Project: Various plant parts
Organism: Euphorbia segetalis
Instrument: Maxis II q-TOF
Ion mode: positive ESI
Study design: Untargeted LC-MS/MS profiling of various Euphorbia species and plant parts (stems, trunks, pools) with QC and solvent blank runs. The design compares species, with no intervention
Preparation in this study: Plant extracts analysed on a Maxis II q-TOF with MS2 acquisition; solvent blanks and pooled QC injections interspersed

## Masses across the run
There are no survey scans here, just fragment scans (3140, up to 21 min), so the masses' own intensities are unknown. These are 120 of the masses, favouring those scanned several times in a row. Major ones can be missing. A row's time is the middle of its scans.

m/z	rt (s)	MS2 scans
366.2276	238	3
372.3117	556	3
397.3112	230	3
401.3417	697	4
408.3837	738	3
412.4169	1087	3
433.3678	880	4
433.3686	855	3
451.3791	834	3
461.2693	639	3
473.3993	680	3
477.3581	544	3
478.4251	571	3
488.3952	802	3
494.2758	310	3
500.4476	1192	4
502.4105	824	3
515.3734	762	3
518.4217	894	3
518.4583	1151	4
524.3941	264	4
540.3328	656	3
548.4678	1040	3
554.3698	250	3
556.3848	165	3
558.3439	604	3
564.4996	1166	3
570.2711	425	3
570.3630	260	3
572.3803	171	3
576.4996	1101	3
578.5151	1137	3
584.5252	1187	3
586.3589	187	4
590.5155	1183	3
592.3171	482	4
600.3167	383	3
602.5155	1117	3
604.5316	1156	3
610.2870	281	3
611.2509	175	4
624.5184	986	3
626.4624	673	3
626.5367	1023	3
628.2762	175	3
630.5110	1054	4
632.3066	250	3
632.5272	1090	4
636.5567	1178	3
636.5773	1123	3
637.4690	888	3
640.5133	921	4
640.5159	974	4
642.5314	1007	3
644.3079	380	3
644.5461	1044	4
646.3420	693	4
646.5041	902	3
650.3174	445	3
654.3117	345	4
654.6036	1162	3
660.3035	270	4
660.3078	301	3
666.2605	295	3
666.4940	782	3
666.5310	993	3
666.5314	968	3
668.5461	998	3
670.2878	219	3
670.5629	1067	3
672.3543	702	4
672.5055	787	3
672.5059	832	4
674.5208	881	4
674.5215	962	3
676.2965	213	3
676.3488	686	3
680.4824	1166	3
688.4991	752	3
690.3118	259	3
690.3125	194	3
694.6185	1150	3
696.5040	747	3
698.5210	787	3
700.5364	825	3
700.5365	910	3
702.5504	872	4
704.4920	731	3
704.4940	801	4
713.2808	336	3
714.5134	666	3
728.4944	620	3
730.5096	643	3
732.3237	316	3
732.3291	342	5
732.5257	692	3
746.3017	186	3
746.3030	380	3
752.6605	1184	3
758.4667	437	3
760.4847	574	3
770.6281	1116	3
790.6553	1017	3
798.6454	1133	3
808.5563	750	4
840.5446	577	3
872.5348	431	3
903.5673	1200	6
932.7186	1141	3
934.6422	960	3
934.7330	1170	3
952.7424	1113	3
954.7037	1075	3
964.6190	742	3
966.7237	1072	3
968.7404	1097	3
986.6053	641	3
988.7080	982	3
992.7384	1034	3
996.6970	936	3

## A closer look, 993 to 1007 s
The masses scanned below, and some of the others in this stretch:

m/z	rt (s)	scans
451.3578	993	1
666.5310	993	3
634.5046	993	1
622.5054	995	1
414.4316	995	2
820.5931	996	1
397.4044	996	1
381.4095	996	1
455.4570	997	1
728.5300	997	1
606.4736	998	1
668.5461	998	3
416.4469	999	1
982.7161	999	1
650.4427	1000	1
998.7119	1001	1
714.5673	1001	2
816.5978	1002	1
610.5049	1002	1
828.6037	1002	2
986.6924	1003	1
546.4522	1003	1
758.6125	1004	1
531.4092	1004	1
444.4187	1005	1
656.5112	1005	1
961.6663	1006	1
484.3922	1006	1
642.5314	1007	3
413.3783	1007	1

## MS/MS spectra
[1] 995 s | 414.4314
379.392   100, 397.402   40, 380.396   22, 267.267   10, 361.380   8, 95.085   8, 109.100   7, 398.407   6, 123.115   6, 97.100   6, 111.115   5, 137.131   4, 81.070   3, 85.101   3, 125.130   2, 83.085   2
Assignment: Ion C26H56NO2+, likely [M+NH4]+ of C26H52O2; structure open.
Peaks: 95.085 C7H11+; 97.100 C7H13+; 361.380 C26H49+; 379.392 C26H51O+; 397.402 C26H53O2+

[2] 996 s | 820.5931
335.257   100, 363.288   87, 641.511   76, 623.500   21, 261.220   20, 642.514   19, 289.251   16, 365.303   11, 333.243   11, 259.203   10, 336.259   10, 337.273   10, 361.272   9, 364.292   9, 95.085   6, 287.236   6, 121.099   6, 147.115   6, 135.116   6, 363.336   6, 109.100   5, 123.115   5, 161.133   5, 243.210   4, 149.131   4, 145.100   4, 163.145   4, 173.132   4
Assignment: The fragments point to monogalactosyldiacylglycerol: MGDG 18:3_20:3, C47H78O10, [M+NH4]+.
Peaks: 95.085 C7H11+; 135.116 C10H15+; 145.100 C11H13+; 161.133 C12H17+; 243.210 C18H27+; 261.220 C18H29O+; 287.236 C20H31O+; 289.251 C20H33O+; 333.243 C24H31N+•; 335.257 C21H35O3+; 337.273 C21H37O3+; 361.272 C23H37O3+; 363.288 C23H39O3+; 365.303 C23H41O3+; 623.500 C41H67O4+; 641.511 C41H69O5+

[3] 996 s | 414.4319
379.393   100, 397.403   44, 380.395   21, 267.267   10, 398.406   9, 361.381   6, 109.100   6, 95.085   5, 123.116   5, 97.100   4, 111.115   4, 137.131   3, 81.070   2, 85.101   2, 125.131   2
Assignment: Ion C26H56NO2+, likely [M+NH4]+ of C26H52O2; structure open.
Peaks: 95.085 C7H11+; 123.116 C9H15+; 361.381 C26H49+; 379.393 C26H51O+; 397.403 C26H53O2+

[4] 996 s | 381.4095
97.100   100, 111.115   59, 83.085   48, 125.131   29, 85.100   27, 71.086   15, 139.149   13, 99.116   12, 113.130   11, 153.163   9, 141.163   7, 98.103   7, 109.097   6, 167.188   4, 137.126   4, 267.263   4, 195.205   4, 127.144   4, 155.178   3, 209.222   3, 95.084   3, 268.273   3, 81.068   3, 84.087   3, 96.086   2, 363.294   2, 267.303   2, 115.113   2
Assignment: Fragments with one fitting formula: 153.163 C11H21+, 97.100 C7H13+, 83.085 C6H11+, 71.086 C5H11+.

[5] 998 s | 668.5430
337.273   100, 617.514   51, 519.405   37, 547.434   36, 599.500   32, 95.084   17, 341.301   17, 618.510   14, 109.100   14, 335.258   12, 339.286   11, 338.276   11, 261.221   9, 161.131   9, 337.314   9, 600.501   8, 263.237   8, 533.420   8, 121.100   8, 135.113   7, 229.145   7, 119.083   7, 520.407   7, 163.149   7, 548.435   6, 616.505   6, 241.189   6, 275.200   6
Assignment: Ion formula probably C39H74NO7+. This scan alone may not settle the call.

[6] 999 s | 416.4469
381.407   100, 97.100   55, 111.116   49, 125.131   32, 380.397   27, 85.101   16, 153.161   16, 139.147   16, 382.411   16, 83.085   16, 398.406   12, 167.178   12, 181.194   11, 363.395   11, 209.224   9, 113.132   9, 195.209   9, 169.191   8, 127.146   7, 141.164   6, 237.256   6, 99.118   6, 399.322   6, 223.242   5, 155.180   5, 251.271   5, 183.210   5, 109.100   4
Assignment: Fragments with one fitting formula: 141.164 C10H21+, 139.147 C10H19+, 113.132 C8H17+, 97.100 C7H13+, 85.101 C6H13+, 83.085 C6H11+.

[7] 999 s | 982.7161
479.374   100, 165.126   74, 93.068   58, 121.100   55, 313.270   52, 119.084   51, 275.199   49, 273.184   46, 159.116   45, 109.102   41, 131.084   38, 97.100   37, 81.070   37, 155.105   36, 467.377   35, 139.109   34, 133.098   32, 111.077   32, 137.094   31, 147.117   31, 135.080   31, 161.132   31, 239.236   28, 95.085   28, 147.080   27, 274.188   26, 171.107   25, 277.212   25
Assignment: Fragments with one fitting formula: 161.132 C12H17+, 159.116 C12H15+, 147.117 C11H15+, 109.102 C8H13+, 95.085 C7H11+, 81.070 C6H9+.

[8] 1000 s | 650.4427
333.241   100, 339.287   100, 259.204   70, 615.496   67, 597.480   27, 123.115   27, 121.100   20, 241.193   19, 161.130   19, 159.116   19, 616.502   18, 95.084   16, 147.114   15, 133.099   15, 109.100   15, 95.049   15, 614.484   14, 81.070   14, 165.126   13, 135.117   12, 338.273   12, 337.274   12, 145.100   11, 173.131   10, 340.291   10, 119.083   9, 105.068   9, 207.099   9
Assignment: Fragments with one fitting formula: 159.116 C12H15+, 135.117 C10H15+, 109.100 C8H13+, 95.049 C6H7O+, 81.070 C6H9+.

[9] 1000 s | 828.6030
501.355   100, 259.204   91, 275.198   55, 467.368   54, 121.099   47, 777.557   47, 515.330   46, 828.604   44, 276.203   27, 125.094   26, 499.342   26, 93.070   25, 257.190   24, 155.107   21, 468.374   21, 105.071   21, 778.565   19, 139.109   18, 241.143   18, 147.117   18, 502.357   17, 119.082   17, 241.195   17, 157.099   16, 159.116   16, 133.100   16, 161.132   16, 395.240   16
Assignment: Fragments with one fitting formula: 161.132 C12H17+, 159.116 C12H15+, 93.070 C7H9+.

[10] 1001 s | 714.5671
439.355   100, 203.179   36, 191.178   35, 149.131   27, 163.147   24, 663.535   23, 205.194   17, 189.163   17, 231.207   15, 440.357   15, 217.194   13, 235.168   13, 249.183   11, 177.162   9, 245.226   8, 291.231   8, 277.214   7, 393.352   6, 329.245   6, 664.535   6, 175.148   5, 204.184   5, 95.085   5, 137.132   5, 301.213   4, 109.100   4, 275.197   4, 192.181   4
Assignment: Ion C44H76NO6+, likely [M+NH4]+ of C44H72O6; structure open.
Peaks: 95.085 C7H11+; 137.132 C10H17+; 149.131 C11H17+; 163.147 C12H19+; 175.148 C13H19+; 189.163 C14H21+; 191.178 C14H23+; 203.179 C15H23+; 205.194 C15H25+; 217.194 C16H25+; 235.168 C15H23O2+; 245.226 C18H29+; 291.231 C19H31O2+; 329.245 C22H33O2+; 393.352 C29H45+; 439.355 C30H47O2+

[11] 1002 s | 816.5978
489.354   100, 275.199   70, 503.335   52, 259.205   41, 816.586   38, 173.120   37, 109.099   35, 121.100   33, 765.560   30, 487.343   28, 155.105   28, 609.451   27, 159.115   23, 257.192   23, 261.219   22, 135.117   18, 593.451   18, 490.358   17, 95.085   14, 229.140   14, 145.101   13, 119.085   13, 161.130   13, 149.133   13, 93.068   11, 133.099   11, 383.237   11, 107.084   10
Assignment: Ion formula probably C48H82NO9+.
Peaks: 95.085 C7H11+; 119.085 C9H11+; 135.117 C10H15+; 145.101 C11H13+; 149.133 C11H17+; 173.120 C12H15N+•; 259.205 C18H27O+; 275.199 C18H27O2+; 383.237 C28H31O+; 487.343 C30H47O5+; 489.354 C30H49O5+; 503.335 C30H47O6+; 609.451 C39H61O5+

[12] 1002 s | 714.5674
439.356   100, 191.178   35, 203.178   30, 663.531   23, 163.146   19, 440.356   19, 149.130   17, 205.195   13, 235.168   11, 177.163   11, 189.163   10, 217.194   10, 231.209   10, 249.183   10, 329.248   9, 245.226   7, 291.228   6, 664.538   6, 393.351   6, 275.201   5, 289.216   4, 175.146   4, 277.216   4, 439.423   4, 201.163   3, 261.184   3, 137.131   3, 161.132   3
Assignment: Ion C44H76NO6+, likely [M+NH4]+ of C44H72O6; structure open.
Peaks: 177.163 C13H21+; 189.163 C14H21+; 203.178 C15H23+; 205.195 C15H25+; 217.194 C16H25+; 231.209 C17H27+; 235.168 C15H23O2+; 245.226 C18H29+; 275.201 C18H27O2+; 289.216 C19H29O2+; 329.248 C22H33O2+; 393.351 C29H45+; 439.356 C30H47O2+

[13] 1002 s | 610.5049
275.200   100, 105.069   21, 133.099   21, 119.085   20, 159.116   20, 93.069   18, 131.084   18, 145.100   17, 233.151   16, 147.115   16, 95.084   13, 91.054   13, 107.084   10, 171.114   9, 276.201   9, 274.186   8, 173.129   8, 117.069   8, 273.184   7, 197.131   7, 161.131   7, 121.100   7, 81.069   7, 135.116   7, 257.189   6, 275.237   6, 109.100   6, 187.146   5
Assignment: Ion formula probably C36H68NO6+.
Peaks: 81.069 C6H9+; 91.054 C7H7+; 93.069 C7H9+; 105.069 C8H9+; 109.100 C8H13+; 117.069 C9H9+; 119.085 C9H11+; 135.116 C10H15+; 145.100 C11H13+; 159.116 C12H15+; 257.189 C18H25O+; 273.184 C18H25O2+; 275.200 C18H27O2+; 275.237 C19H31O+

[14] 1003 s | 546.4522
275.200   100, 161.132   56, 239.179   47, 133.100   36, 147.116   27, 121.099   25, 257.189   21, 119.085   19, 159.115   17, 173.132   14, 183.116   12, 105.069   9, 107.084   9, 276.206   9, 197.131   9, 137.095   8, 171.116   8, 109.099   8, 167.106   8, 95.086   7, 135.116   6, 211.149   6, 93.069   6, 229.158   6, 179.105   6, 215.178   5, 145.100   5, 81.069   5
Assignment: Ion C34H60NO4+, likely [M+NH4]+ of C34H56O4; structure open.
Peaks: 81.069 C6H9+; 93.069 C7H9+; 95.086 C7H11+; 105.069 C8H9+; 119.085 C9H11+; 135.116 C10H15+; 137.095 C9H13O+; 145.100 C11H13+; 147.116 C11H15+; 161.132 C12H17+; 167.106 C10H15O2+; 171.116 C13H15+; 173.132 C13H17+; 179.105 C11H15O2+; 183.116 C14H15+; 197.131 C15H17+; 215.178 C16H23+; 229.158 C16H21O+; 239.179 C18H23+; 257.189 C18H25O+; 275.200 C18H27O2+

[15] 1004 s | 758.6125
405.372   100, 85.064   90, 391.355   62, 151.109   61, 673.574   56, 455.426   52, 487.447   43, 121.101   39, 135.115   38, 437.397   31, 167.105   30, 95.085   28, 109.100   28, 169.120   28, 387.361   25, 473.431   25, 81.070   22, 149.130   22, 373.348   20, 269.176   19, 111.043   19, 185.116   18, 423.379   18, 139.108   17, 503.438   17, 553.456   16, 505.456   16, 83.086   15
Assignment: Fragments with one fitting formula: 95.085 C7H11+, 83.086 C6H11+, 81.070 C6H9+.

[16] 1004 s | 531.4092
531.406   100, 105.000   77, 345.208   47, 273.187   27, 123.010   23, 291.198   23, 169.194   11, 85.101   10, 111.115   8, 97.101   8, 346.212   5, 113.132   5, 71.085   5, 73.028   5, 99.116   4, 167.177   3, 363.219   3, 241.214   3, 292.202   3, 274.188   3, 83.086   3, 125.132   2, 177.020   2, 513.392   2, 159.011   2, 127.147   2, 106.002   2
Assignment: [M+H]+ of C30H58O5S; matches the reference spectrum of CCCCCCCCCCCCOC(=O)CCSCCC(=O)OCCCCCCC(O)CCCCC. Chain isomers are possible.
Peaks: 71.085 C5H11+; 73.028 C3H5O2+; 83.086 C6H11+; 85.101 C6H13+; 97.101 C7H13+; 99.116 C7H15+; 105.000 C3H5O2S+; 113.132 C8H17+; 123.010 C3H7O3S+; 125.132 C9H17+; 127.147 C9H19+; 159.011 C6H7O3S+; 273.187 C15H29O2S+; 291.198 C15H31O3S+; 345.208 C18H33O4S+; 363.219 C18H35O5S+; 531.406 C30H59O5S+ precursor

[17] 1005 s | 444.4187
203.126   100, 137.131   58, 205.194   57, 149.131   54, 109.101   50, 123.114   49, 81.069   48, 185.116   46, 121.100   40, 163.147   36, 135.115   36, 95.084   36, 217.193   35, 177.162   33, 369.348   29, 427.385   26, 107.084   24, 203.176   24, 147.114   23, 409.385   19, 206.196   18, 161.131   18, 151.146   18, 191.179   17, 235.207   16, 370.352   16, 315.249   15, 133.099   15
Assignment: Ion formula probably C30H54NO+. This scan alone may not settle the call.

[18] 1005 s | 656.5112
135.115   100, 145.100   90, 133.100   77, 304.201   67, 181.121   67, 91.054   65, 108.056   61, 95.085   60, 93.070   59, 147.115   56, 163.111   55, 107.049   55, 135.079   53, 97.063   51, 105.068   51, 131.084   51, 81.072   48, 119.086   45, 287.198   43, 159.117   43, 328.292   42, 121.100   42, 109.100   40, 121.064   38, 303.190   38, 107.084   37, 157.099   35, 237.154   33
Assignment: Ion formula probably C37H70NO8+.

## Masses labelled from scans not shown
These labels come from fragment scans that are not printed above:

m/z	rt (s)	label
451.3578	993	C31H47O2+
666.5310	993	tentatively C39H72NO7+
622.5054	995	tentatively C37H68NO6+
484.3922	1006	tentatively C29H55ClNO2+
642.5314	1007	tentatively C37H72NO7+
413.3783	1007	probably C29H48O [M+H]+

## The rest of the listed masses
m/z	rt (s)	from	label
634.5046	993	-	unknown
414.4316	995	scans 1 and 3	probably C26H52O2 [M+NH4]+
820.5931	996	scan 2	MGDG 18:3_20:3, C47H78O10 [M+NH4]+
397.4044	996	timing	probably [M+H]+ of the molecule that gives 414.4316 (C26H52O2)
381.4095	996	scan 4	unknown
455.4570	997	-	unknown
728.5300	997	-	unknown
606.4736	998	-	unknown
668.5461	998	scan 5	tentatively C39H74NO7+
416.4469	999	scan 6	unknown
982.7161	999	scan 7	unknown
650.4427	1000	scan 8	unknown
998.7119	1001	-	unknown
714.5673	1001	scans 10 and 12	probably C44H72O6 [M+NH4]+
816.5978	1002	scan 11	tentatively C48H82NO9+
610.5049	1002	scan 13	tentatively C36H68NO6+
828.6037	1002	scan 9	unknown
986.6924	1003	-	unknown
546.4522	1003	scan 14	probably C34H56O4 [M+NH4]+
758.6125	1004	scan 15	unknown
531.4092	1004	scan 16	putatively CCCCCCCCCCCCOC(=O)CCSCCC(=O)OCCCCCCC(O)CCCCC or an isomer, C30H58O5S [M+H]+, usually a lab contaminant
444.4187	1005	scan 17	tentatively C30H54NO+
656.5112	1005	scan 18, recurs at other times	tentatively C37H70NO8+ (perhaps background, or a peak's tail)
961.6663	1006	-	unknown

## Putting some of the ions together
- At 995 s, 2 masses probably come from one molecule, C26H52O2: 414.4316 [M+NH4]+ and 397.4044 [M+H]+.